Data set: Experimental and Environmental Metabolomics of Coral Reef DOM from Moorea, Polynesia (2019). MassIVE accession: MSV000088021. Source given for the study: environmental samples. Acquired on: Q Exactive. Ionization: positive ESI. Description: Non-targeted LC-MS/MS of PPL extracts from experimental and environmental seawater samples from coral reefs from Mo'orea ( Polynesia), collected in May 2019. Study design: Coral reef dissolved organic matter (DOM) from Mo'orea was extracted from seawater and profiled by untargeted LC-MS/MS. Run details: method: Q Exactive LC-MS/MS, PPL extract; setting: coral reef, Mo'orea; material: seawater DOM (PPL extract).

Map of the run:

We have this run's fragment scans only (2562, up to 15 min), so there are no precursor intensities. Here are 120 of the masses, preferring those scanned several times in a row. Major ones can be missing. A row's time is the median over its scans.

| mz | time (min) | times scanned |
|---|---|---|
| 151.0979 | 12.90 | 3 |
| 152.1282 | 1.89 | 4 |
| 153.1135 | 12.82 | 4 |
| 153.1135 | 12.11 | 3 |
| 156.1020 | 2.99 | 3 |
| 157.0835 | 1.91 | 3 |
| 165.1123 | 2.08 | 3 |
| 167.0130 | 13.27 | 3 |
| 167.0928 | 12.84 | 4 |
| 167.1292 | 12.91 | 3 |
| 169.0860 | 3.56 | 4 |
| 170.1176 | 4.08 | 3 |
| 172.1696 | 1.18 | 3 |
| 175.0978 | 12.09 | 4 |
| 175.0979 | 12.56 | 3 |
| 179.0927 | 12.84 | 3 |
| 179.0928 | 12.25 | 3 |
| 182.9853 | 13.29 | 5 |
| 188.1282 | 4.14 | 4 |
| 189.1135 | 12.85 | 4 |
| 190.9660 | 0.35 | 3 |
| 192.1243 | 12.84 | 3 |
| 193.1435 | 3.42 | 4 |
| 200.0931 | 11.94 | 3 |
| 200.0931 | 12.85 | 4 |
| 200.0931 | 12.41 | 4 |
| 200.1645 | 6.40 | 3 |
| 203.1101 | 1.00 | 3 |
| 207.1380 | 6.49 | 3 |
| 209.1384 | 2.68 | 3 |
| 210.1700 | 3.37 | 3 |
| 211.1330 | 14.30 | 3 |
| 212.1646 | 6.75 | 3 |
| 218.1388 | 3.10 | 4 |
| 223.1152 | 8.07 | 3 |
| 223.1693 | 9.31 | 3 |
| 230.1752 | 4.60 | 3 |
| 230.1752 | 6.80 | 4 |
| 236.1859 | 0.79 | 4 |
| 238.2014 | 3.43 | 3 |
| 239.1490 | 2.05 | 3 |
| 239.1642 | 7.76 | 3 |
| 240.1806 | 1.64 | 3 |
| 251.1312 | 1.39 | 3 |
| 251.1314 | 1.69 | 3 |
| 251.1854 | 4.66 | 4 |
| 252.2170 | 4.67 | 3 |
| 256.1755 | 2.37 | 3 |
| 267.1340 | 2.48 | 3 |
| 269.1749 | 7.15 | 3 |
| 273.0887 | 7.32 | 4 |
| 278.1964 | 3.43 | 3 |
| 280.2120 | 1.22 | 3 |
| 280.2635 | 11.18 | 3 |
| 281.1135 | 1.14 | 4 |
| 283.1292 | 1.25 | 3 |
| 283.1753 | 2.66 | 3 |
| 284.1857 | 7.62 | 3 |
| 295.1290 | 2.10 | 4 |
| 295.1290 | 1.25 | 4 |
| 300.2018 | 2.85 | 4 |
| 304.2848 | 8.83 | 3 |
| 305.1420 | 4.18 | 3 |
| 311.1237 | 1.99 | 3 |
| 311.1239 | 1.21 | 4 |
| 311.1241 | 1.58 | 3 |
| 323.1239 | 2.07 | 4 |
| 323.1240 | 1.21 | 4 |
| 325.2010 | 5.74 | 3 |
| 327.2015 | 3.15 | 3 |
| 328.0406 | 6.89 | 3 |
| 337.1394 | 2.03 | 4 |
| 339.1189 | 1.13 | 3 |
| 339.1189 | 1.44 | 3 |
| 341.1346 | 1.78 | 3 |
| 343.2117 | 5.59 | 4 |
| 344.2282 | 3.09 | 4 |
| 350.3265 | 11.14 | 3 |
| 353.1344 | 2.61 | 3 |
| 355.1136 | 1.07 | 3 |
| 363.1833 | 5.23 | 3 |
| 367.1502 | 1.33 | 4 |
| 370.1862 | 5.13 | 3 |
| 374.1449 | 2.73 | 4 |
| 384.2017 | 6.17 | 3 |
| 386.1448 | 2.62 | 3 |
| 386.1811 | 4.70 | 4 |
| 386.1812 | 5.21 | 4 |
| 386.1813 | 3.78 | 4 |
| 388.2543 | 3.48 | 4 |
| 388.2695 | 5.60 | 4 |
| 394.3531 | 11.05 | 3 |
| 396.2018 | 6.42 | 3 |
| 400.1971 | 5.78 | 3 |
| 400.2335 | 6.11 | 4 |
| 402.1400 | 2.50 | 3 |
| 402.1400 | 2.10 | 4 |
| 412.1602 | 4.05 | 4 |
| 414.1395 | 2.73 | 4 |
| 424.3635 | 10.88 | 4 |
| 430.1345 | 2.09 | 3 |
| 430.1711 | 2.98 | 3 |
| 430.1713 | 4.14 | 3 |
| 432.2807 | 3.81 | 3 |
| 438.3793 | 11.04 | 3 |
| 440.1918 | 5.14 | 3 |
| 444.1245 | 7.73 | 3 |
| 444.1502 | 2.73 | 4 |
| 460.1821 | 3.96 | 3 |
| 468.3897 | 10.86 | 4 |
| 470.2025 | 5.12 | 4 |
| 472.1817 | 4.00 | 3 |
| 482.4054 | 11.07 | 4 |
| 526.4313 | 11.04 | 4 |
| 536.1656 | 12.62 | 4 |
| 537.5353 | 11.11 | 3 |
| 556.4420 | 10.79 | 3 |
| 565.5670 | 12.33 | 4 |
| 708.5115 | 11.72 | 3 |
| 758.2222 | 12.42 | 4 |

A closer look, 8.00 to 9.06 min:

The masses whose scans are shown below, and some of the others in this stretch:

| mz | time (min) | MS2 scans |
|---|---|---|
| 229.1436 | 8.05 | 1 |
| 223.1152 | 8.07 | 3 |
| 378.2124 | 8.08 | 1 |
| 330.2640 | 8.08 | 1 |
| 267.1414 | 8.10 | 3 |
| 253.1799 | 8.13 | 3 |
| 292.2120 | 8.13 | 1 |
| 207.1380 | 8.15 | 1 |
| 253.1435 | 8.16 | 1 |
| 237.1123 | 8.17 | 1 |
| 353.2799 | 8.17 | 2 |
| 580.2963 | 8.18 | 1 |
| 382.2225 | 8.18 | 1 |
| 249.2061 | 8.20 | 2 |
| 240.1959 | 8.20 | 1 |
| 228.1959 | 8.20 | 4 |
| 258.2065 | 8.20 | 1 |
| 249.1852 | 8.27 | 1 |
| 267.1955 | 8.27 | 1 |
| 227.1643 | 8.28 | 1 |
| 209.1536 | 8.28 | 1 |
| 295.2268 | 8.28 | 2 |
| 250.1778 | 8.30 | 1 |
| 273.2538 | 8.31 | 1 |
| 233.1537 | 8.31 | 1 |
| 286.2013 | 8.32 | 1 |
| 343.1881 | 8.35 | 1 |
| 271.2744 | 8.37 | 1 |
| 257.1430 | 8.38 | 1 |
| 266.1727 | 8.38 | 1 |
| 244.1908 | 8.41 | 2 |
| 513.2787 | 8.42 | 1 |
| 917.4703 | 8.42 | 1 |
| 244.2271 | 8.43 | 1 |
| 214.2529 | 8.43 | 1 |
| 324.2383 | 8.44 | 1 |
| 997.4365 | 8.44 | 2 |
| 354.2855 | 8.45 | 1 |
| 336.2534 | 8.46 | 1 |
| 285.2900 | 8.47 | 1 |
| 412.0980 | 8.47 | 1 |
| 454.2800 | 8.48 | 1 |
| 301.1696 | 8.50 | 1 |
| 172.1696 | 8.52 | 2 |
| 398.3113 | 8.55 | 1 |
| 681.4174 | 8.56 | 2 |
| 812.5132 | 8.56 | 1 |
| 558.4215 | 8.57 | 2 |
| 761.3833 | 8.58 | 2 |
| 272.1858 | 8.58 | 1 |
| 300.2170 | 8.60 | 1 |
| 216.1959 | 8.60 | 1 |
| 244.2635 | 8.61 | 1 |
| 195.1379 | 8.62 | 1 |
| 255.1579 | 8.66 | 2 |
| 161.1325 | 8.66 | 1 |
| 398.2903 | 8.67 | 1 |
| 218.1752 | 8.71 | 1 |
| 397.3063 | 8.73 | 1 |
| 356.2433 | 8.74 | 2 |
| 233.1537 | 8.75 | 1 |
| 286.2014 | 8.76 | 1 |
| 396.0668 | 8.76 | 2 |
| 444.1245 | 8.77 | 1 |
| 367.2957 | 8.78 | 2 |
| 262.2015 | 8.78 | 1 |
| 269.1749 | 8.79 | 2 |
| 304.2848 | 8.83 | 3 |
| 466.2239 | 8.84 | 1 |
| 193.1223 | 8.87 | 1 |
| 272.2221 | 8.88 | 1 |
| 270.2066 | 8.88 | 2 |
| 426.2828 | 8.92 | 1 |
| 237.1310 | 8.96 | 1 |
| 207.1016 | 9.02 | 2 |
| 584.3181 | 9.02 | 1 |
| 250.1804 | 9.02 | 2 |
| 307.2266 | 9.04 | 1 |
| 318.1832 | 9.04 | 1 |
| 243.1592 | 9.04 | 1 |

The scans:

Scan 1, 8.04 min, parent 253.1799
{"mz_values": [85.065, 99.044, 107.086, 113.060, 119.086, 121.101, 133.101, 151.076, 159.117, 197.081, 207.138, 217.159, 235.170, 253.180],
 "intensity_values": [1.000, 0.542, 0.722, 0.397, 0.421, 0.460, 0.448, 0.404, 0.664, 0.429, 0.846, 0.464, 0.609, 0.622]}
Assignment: Composition C15H25O3+; not identified further.
Peaks:
  85.065: C5H9O+
  99.044: C5H7O2+
  107.086: C8H11+
  113.060: C6H9O2+
  119.086: C9H11+
  121.101: C9H13+
  133.101: C10H13+
  151.076: C9H11O2+
  159.117: C12H15+
  207.138: C13H19O2+
  217.159: C15H21O+
  235.170: C15H23O2+
  253.180: C15H25O3+ (precursor)

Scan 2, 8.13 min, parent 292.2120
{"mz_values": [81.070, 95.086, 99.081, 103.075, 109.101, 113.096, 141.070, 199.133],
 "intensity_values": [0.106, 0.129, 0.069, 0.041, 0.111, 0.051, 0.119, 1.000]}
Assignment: Ion C14H30NO5+, likely [M+NH4]+ of C14H26O5; structure open. Class: Fatty Acyls.
Peaks:
  81.070: C6H9+
  95.086: C7H11+
  99.081: C6H11O+
  103.075: C5H11O2+
  109.101: C8H13+
  113.096: C7H13O+
  141.070: C11H9+
  199.133: C11H19O3+
Candidates for C14H26O5 [M+NH4]+, with the chance of each:
  COCCOCCOC(=O)CCCCCCC(C)=O (in silico) 12%
  not listed 88%

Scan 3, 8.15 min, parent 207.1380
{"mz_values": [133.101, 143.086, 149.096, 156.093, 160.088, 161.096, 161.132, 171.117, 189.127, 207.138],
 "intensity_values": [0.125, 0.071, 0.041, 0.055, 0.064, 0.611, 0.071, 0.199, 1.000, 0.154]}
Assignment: Composition C13H19O2+; not identified further.
Peaks:
  133.101: C10H13+
  143.086: C11H11+
  149.096: C10H13O+
  161.096: C11H13O+
  161.132: C12H17+
  171.117: C13H15+
  189.127: C13H17O+
  207.138: C13H19O2+ (precursor)

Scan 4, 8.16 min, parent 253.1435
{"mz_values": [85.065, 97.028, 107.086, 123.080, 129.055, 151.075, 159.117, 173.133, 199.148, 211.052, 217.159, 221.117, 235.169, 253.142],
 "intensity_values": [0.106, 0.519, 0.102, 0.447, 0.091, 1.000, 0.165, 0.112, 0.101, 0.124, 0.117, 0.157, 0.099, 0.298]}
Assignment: Composition C14H21O4+; not identified further.
Peaks:
  85.065: C5H9O+
  97.028: C5H5O2+
  107.086: C8H11+
  123.080: C8H11O+
  129.055: C6H9O3+
  151.075: C9H11O2+
  159.117: C12H15+
  173.133: C13H17+
  221.117: C13H17O3+
  253.142: C14H21O4+ (precursor)

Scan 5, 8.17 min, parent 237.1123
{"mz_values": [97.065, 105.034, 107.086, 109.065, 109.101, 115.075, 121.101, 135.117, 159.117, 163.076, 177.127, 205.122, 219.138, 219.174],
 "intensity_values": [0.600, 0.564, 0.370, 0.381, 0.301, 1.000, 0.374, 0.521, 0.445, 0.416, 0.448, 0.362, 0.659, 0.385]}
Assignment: Ion C13H17O4+, likely [M+H]+ of C13H16O4; structure open. Class: Benzene and substituted derivatives.
Peaks:
  97.065: C6H9O+
  105.034: C7H5O+
  107.086: C8H11+
  109.065: C7H9O+
  109.101: C8H13+
  115.075: C6H11O2+
  121.101: C9H13+
  135.117: C10H15+
  159.117: C12H15+
  163.076: C10H11O2+

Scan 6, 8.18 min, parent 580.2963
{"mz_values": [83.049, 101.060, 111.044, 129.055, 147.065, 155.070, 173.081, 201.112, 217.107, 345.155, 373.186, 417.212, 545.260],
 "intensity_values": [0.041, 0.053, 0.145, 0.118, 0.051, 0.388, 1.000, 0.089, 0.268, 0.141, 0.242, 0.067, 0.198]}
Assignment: Ion C26H46NO13+, likely [M+NH4]+ of C26H42O13; structure open. Class: Carboxylic acids and derivatives.
Peaks:
  83.049: C5H7O+
  101.060: C5H9O2+
  111.044: C6H7O2+
  129.055: C6H9O3+
  147.065: C6H11O4+
  155.070: C8H11O3+
  173.081: C8H13O4+
  201.112: C10H17O4+
  217.107: C10H17O5+
  345.155: C16H25O8+
  373.186: C18H29O8+
  417.212: C20H33O9+
  545.260: C26H41O12+

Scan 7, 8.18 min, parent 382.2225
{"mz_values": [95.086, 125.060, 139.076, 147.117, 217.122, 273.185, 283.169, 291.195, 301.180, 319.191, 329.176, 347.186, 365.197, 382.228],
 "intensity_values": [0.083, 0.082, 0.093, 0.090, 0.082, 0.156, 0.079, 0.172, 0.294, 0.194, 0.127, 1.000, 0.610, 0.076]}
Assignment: Ion C20H32NO6+, likely [M+NH4]+ of C20H28O6; structure open.
Peaks:
  95.086: C7H11+
  125.060: C7H9O2+
  139.076: C8H11O2+
  147.117: C11H15+
  217.122: C14H17O2+
  273.185: C18H25O2+
  283.169: C19H23O2+
  291.195: C18H27O3+
  301.180: C19H25O3+
  319.191: C19H27O4+
  347.186: C20H27O5+
  365.197: C20H29O6+

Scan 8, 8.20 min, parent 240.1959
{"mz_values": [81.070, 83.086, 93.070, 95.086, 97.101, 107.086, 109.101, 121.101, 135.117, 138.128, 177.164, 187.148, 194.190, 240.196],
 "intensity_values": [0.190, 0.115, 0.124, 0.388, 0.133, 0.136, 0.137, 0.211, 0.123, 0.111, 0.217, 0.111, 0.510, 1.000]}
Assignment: Composition C14H26NO2+; not identified further.
Peaks:
  81.070: C6H9+
  83.086: C6H11+
  93.070: C7H9+
  95.086: C7H11+
  97.101: C7H13+
  107.086: C8H11+
  109.101: C8H13+
  121.101: C9H13+
  135.117: C10H15+
  138.128: C9H16N+
  177.164: C13H21+
  187.148: C14H19+
  194.190: C13H24N+
  240.196: C14H26NO2+ (precursor)

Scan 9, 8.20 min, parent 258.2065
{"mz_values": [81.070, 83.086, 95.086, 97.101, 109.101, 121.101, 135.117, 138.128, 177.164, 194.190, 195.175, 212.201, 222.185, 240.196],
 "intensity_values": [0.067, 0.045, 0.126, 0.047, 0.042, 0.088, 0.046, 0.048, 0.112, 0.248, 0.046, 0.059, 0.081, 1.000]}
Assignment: Ion C14H28NO3+, likely [M+H]+ of C14H27NO3; structure open. Class: Fatty Acyls.
Peaks:
  81.070: C6H9+
  83.086: C6H11+
  95.086: C7H11+
  97.101: C7H13+
  109.101: C8H13+
  121.101: C9H13+
  135.117: C10H15+
  138.128: C9H16N+
  177.164: C13H21+
  194.190: C13H24N+
  195.175: C13H23O+
  212.201: C13H26NO+
  222.185: C14H24NO+
  240.196: C14H26NO2+
Candidates for C14H27NO3 [M+H]+, with the chance of each:
  14-amino-14-oxotetradecanoic acid, NC(=O)CCCCCCCCCCCCC(=O)O (in silico) 12%
  14-amino-7-oxotetradecanoic acid, NCCCCCCCC(=O)CCCCCC(=O)O 6%
  not listed 82%

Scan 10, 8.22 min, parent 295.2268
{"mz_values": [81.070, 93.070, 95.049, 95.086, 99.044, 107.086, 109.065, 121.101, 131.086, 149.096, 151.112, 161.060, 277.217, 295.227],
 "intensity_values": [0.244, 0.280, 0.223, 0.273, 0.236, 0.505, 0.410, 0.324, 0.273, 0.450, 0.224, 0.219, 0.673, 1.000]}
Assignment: Composition C18H31O3+; not identified further.
Peaks:
  81.070: C6H9+
  93.070: C7H9+
  95.049: C6H7O+
  95.086: C7H11+
  99.044: C5H7O2+
  107.086: C8H11+
  109.065: C7H9O+
  121.101: C9H13+
  131.086: C10H11+
  149.096: C10H13O+
  151.112: C10H15O+
  277.217: C18H29O2+
  295.227: C18H31O3+ (precursor)

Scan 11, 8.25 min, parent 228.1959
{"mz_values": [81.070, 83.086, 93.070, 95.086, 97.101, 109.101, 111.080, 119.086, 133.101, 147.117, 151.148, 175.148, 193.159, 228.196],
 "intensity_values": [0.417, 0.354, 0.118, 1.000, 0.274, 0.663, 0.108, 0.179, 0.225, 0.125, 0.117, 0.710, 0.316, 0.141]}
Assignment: Composition C13H26NO2+; not identified further. Class: Fatty Acyls.
Peaks:
  81.070: C6H9+
  83.086: C6H11+
  93.070: C7H9+
  95.086: C7H11+
  97.101: C7H13+
  109.101: C8H13+
  111.080: C7H11O+
  119.086: C9H11+
  133.101: C10H13+
  147.117: C11H15+
  151.148: C11H19+
  175.148: C13H19+
  193.159: C13H21O+
  228.196: C13H26NO2+ (precursor)

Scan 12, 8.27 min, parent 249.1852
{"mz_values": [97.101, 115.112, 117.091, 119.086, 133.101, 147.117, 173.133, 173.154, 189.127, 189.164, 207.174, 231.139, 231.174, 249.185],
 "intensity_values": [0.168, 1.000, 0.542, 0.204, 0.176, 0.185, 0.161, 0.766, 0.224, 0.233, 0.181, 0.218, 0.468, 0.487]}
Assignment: Composition C16H25O2+; not identified further.
Peaks:
  97.101: C7H13+
  115.112: C7H15O+
  117.091: C6H13O2+
  119.086: C9H11+
  133.101: C10H13+
  147.117: C11H15+
  173.133: C13H17+
  173.154: C10H21O2+
  189.127: C13H17O+
  189.164: C14H21+
  207.174: C14H23O+
  231.174: C16H23O+
  249.185: C16H25O2+ (precursor)

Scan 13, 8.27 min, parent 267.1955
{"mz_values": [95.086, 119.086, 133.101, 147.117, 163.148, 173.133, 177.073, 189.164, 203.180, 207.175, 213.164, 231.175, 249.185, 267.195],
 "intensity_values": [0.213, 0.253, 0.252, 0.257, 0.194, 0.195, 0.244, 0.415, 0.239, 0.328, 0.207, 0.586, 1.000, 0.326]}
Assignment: Ion C16H27O3+, likely [M+H]+ of C16H26O3; structure open.
Peaks:
  95.086: C7H11+
  119.086: C9H11+
  133.101: C10H13+
  147.117: C11H15+
  163.148: C12H19+
  173.133: C13H17+
  189.164: C14H21+
  203.180: C15H23+
  207.175: C14H23O+
  213.164: C16H21+
  231.175: C16H23O+
  249.185: C16H25O2+
  267.195: C16H27O3+ (precursor)

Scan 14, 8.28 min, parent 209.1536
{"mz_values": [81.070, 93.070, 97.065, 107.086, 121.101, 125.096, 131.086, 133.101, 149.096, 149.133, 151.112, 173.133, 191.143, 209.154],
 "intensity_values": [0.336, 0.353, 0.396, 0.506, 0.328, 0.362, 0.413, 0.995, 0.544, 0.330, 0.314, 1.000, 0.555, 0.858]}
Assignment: Composition C13H21O2+; not identified further.
Peaks:
  81.070: C6H9+
  93.070: C7H9+
  97.065: C6H9O+
  107.086: C8H11+
  121.101: C9H13+
  125.096: C8H13O+
  131.086: C10H11+
  133.101: C10H13+
  149.096: C10H13O+
  149.133: C11H17+
  151.112: C10H15O+
  173.133: C13H17+
  191.143: C13H19O+
  209.154: C13H21O2+ (precursor)

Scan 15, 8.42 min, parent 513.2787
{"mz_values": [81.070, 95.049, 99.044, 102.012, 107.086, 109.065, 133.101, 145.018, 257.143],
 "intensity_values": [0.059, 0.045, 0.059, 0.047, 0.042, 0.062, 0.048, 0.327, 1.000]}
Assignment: The ion at 257.143 would be the monomer if this is a proton-bound dimer. Low-mass fragments fit 109.065 C7H9O+, 99.044 C5H7O2+, 81.070 C6H9+.

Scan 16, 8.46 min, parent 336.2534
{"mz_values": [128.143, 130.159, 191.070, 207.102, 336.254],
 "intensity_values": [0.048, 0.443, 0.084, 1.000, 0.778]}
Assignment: Tentative composition C20H34NO3+.
Peaks:
  128.143: C8H18N+
  130.159: C8H20N+
  207.102: C12H15O3+
  336.254: C20H34NO3+ (precursor)

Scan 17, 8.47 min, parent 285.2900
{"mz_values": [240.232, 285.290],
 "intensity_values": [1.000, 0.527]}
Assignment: Likely N-[3-(Dimethylamino)propyl]dodecanamide, CCCCCCCCCCCC(=O)NCCCN(C)C or a close isomer (C17H36N2O, [M+H]+). Class: Fatty Acyls.
Peaks:
  240.232: C15H30NO+
  285.290: C17H37N2O+ (precursor)

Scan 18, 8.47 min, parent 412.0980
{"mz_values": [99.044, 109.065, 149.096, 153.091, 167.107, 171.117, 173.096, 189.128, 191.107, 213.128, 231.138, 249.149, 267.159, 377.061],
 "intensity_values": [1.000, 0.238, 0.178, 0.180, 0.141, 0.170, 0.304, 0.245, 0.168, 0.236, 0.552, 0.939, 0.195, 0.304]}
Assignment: Losses from the precursor: H2O + NH3 to 377.061. Low-mass fragments fit 171.117 C13H15+, 167.107 C10H15O2+, 153.091 C9H13O2+, 149.096 C10H13O+, 109.065 C7H9O+, 99.044 C5H7O2+. Formula candidates: C19H23ClNO5S+ 0.29.

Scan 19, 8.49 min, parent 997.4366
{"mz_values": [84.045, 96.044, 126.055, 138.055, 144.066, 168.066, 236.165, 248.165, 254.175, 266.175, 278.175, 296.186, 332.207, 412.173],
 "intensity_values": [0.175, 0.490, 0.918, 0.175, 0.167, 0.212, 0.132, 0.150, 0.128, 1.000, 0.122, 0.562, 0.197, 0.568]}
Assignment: Low-mass fragments fit 168.066 C8H10NO3+, 144.066 C6H10NO3+, 138.055 C7H8NO2+, 126.055 C6H8NO2+, 96.044 C5H6NO+, 84.045 C4H6NO+. Commonly read as 84.045 (glutamate or glutamine fragment), though other structures fit.

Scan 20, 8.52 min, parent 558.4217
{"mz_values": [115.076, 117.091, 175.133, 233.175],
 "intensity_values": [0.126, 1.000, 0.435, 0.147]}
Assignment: Tentatively PPG (9), CC(O)COC(C)COC(C)COC(C)COC(C)COC(C)COC(C)COC(C)COC(C)CO (C27H56O10, [M+NH4]+). Class: Organooxygen compounds.
Peaks:
  115.076: C6H11O2+
  117.091: C6H13O2+
  175.133: C9H19O3+
  233.175: C12H25O4+
Candidates for C27H56O10 [M+NH4]+, with the chance of each:
  PPG (9), CC(O)COC(C)COC(C)COC(C)COC(C)COC(C)COC(C)COC(C)COC(C)CO 67%
  not listed 33%

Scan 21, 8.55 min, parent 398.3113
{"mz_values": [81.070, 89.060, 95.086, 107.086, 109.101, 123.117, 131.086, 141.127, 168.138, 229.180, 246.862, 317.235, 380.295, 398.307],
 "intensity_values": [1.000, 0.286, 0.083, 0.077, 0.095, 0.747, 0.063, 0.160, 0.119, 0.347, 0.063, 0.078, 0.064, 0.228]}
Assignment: Tentative composition C19H44NO7+.
Peaks:
  81.070: C6H9+
  89.060: C4H9O2+
  95.086: C7H11+
  107.086: C8H11+
  109.101: C8H13+
  123.117: C9H15+
  131.086: C10H11+
  141.127: C9H17O+
  168.138: C10H18NO+

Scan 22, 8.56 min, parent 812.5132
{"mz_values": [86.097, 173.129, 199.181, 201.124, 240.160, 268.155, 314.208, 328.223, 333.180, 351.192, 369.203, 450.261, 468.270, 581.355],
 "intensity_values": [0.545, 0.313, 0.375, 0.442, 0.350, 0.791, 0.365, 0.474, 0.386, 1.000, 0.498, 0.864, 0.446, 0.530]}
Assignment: Low-mass fragments fit 173.129 C8H17N2O2+, 86.097 C5H12N+. Commonly read as 86.097 (leucine or isoleucine immonium), though other structures fit.

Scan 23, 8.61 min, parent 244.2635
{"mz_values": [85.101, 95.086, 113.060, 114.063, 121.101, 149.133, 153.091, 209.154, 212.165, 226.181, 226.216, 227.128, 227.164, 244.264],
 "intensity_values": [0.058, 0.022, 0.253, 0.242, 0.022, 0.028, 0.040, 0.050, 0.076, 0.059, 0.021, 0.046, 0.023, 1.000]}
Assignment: Tentative composition C15H34NO+. This ion alone may not settle the call.

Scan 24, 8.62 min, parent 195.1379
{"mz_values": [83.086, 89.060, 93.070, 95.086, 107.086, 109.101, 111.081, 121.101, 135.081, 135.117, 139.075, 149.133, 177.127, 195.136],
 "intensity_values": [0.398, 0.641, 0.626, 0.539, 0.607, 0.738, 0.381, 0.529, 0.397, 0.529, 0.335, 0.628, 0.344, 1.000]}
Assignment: Losses from the precursor: H2O to 177.127, CH2O2 to 149.133, C4H8 to 139.075, C2H4O2 to 135.117. Low-mass fragments fit 149.133 C11H17+, 135.117 C10H15+, 135.081 C9H11O+, 121.101 C9H13+, 111.081 C7H11O+, 109.101 C8H13+, 107.086 C8H11+, 95.086 C7H11+, 93.070 C7H9+, 89.060 C4H9O2+, 83.086 C6H11+. Commonly read as 89.060 (polyethylene glycol unit), though other structures fit. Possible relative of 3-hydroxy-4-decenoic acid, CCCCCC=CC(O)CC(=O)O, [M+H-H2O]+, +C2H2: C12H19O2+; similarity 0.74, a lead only.

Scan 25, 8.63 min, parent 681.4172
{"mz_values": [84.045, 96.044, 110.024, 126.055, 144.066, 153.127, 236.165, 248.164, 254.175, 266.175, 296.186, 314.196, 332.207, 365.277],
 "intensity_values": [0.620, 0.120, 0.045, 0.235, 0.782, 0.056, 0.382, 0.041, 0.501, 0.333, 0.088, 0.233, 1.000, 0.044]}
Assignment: Tentative composition C32H61N2O13+. This ion alone may not settle the call.
Peaks:
  84.045: C4H6NO+
  96.044: C5H6NO+
  110.024: C5H4NO2+
  126.055: C6H8NO2+
  144.066: C6H10NO3+
  153.127: C10H17O+
  236.165: C14H22NO2+
  248.164: C15H22NO2+
  254.175: C14H24NO3+
  266.175: C15H24NO3+
  296.186: C16H26NO4+
  314.196: C16H28NO5+
  332.207: C16H30NO6+

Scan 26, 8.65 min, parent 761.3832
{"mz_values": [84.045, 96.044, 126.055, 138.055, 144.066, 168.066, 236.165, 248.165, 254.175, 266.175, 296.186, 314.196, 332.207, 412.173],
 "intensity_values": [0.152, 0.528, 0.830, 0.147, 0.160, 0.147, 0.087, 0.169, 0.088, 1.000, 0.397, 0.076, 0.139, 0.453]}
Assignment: Low-mass fragments fit 168.066 C8H10NO3+, 144.066 C6H10NO3+, 138.055 C7H8NO2+, 126.055 C6H8NO2+, 96.044 C5H6NO+, 84.045 C4H6NO+. Commonly read as 84.045 (glutamate or glutamine fragment), though other structures fit.

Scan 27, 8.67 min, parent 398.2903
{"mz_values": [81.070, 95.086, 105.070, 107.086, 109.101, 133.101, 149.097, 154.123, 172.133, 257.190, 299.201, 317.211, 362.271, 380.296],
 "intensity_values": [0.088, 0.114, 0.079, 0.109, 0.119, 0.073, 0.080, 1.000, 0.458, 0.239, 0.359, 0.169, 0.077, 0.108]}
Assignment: Tentative composition C22H40NO5+.
Peaks:
  81.070: C6H9+
  95.086: C7H11+
  105.070: C8H9+
  107.086: C8H11+
  109.101: C8H13+
  133.101: C10H13+
  149.097: C10H13O+
  154.123: C9H16NO+
  172.133: C9H18NO2+
  299.201: C20H27O2+
  317.211: C20H29O3+

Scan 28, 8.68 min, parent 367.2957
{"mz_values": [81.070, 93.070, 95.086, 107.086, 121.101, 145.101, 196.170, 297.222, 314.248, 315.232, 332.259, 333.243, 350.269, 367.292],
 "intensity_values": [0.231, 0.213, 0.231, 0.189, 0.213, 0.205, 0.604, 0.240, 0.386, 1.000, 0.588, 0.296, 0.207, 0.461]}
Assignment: Losses from the precursor: NH3 to 350.269, H2O + NH3 to 332.259. Formula candidates: C21H39N2O3+ 0.93. Top candidate: [M+H]+ of C21H38N2O3. If C21H39N2O3+: peaks explained: 350.269 C21H36NO3+, 332.259 C21H34NO2+, 314.248 C21H32NO+, 196.170 C12H22NO+, 145.101 C11H13+, 121.101 C9H13+, 107.086 C8H11+, 95.086 C7H11+, 93.070 C7H9+, 81.070 C6H9+.

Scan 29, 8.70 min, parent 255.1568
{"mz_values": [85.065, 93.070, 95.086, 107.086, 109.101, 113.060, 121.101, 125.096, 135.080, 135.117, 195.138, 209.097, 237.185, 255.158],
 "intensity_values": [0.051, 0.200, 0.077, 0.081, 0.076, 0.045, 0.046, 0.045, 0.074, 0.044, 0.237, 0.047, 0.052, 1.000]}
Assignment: Ion C12H24NaO4+, likely [M+Na]+ of C12H24O4; structure open.
Peaks:
  85.065: C5H9O+
  93.070: C7H9+
  95.086: C7H11+
  107.086: C8H11+
  109.101: C8H13+
  113.060: C6H9O2+
  121.101: C9H13+
  125.096: C8H13O+
  135.080: C9H11O+
  135.117: C10H15+
  195.138: C12H19O2+
  255.158: C12H24NaO4+ (precursor)

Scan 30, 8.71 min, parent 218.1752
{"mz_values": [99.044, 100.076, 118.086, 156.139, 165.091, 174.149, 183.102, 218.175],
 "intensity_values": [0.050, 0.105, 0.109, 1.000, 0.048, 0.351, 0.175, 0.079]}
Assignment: Ion C11H24NO3+, likely [M+H]+ of C11H23NO3; structure open.
Peaks:
  99.044: C5H7O2+
  100.076: C5H10NO+
  118.086: C5H12NO2+
  156.139: C9H18NO+
  174.149: C9H20NO2+
  218.175: C11H24NO3+ (precursor)

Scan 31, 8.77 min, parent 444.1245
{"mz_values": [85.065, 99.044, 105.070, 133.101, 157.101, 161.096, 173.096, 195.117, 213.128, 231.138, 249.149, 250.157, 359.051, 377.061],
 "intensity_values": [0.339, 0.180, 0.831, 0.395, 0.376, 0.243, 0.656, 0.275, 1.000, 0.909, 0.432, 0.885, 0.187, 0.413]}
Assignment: Low-mass fragments fit 157.101 C12H13+, 133.101 C10H13+, 105.070 C8H9+, 99.044 C5H7O2+, 85.065 C5H9O+. Formula candidates: C17H22N3O11+ 0.20.

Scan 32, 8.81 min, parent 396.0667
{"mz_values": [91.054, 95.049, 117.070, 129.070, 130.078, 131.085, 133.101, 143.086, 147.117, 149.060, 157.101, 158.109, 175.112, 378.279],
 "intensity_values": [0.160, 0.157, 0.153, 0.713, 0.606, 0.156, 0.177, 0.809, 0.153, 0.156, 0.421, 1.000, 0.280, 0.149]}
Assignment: Low-mass fragments fit 157.101 C12H13+, 147.117 C11H15+, 143.086 C11H11+, 133.101 C10H13+, 131.085 C10H11+, 129.070 C10H9+, 117.070 C9H9+, 95.049 C6H7O+, 91.054 C7H7+. Commonly read as 91.054 (benzyl or tropylium), though other structures fit. Formula candidates: C11H20NNaO11P+ 0.14.

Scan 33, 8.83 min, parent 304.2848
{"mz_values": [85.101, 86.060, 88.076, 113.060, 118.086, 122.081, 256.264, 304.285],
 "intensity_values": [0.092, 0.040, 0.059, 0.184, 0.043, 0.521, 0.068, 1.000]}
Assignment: Tentative composition C17H38NO3+.
Peaks:
  85.101: C6H13+
  86.060: C4H8NO+
  88.076: C4H10NO+
  113.060: C6H9O2+
  118.086: C5H12NO2+
  122.081: C4H12NO3+
  256.264: C16H34NO+
  304.285: C17H38NO3+ (precursor)
Candidates for C17H37NO3 [M+H]+, with the chance of each:
  N,N-bis(2-hydroxyethyl)tridecan-1-amine oxide, CCCCCCCCCCCCC[N+]([O-])(CCO)CCO 44%
  not listed 56%

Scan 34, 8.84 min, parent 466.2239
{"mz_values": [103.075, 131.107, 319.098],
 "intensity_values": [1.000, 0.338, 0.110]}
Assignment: Low-mass fragments fit 131.107 C7H15O2+, 103.075 C5H11O2+.

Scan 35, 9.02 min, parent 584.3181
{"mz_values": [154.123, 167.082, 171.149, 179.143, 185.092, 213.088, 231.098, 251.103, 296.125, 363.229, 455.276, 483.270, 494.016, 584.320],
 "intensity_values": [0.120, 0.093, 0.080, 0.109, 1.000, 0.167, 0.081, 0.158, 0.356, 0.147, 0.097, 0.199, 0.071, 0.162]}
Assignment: Tentative composition C28H46N3O10+.
Peaks:
  154.123: C9H16NO+
  167.082: C8H11N2O2+
  171.149: C9H19N2O+
  179.143: C12H19O+
  185.092: C8H13N2O3+
  213.088: C9H13N2O4+
  231.098: C9H15N2O5+
  251.103: C12H15N2O4+
  296.125: C13H18N3O5+
  363.229: C20H31N2O4+
  455.276: C23H39N2O7+
  483.270: C24H39N2O8+
  584.320: C28H46N3O10+ (precursor)

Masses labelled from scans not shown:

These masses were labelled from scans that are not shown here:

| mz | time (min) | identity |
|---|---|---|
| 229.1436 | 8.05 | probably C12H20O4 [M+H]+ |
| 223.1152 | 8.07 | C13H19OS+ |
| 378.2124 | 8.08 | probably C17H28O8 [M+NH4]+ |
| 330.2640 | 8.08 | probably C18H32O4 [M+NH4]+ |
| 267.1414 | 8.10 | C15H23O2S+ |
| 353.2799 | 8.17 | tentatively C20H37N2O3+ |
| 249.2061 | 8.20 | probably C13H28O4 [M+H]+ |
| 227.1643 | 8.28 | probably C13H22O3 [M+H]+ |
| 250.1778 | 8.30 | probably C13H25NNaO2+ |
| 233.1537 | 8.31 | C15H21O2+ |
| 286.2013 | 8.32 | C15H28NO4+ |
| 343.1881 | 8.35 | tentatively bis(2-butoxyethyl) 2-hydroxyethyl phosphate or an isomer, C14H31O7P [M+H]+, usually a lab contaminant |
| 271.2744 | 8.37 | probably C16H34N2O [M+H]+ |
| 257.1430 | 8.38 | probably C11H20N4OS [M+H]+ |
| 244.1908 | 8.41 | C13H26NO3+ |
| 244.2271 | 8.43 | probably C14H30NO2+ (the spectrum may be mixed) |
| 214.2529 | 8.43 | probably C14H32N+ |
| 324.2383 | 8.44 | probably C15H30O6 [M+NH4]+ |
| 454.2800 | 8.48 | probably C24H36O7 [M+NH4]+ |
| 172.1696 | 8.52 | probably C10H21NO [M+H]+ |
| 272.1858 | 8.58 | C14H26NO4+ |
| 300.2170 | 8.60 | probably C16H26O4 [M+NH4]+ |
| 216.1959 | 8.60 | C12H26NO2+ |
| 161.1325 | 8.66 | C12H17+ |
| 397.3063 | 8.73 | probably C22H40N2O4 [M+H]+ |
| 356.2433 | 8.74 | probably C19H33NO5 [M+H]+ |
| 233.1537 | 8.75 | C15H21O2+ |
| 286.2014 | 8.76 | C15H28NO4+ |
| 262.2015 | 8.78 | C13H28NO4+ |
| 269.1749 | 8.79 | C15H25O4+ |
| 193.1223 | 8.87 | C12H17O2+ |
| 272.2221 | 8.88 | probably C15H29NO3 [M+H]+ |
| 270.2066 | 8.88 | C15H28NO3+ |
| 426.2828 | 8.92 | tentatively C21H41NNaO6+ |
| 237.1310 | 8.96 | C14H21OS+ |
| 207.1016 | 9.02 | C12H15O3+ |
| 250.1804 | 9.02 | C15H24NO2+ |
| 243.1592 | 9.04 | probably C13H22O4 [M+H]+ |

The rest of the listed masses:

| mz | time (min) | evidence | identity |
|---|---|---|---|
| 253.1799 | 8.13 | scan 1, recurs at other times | C15H25O3+ (perhaps background, or a peak's tail) |
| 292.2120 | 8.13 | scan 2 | probably C14H26O5 [M+NH4]+ |
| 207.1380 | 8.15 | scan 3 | C13H19O2+ |
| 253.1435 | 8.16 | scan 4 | C14H21O4+ |
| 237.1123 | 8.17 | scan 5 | probably C13H16O4 [M+H]+ |
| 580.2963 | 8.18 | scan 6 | probably C26H42O13 [M+NH4]+ |
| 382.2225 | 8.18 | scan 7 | probably C20H28O6 [M+NH4]+ |
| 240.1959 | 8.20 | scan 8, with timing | probably [M+H-H2O]+ of the molecule that gives 258.2065 (C14H27NO3) |
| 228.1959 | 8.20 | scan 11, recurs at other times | C13H26NO2+ (perhaps background, or a peak's tail) |
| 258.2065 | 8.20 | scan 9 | probably C14H27NO3 [M+H]+ |
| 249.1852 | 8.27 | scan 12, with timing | probably [M+H-H2O]+ of the molecule that gives 267.1955 (C16H26O3) |
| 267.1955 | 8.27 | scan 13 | probably C16H26O3 [M+H]+ |
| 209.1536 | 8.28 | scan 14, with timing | probably [M+H-H2O]+ of the molecule that gives 227.1643 (C13H22O3) |
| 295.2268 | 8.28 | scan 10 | C18H31O3+ |
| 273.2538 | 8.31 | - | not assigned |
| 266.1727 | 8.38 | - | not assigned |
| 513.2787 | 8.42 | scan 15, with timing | probably [2M+H]+ of the molecule that gives 257.1430 (C11H20N4OS) |
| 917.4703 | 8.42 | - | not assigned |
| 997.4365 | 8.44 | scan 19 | not assigned |
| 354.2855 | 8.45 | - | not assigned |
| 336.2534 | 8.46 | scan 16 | tentatively C20H34NO3+ |
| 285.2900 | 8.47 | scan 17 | likely N-[3-(Dimethylamino)propyl]dodecanamide or an isomer, C17H36N2O [M+H]+, usually a lab contaminant |
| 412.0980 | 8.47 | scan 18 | not assigned |
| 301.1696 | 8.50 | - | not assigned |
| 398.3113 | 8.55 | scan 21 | tentatively C19H44NO7+ |
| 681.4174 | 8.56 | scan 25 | tentatively C32H61N2O13+ |
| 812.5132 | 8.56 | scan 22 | not assigned |
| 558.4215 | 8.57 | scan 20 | tentatively PPG (9), C27H56O10 [M+NH4]+, usually a lab contaminant |
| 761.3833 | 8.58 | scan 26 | not assigned |
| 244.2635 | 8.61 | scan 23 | tentatively C15H34NO+ |
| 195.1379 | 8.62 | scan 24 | not assigned |
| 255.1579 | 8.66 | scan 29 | probably C12H24O4 [M+Na]+ |
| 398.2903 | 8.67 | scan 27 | tentatively C22H40NO5+ |
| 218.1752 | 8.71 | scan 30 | probably C11H23NO3 [M+H]+ |
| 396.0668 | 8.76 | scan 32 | not assigned |
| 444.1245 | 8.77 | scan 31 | not assigned |
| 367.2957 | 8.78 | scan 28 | not assigned |
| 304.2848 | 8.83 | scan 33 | tentatively C17H38NO3+ |
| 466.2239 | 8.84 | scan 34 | not assigned |
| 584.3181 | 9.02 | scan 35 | tentatively C28H46N3O10+ |
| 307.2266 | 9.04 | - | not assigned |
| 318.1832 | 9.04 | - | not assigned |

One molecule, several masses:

- At 8.20 min, 2 masses probably come from one molecule, C14H27NO3: 258.2065 [M+H]+ and 240.1959 [M+H-H2O]+.
- At 8.27 min, 2 masses probably come from one molecule, C16H26O3: 267.1955 [M+H]+ and 249.1852 [M+H-H2O]+.
- At 8.28 min, 2 masses probably come from one molecule, C13H22O3: 227.1643 [M+H]+ and 209.1536 [M+H-H2O]+.
- At 8.38 min, 2 masses probably come from one molecule, C11H20N4OS: 257.1430 [M+H]+ and 513.2787 [2M+H]+.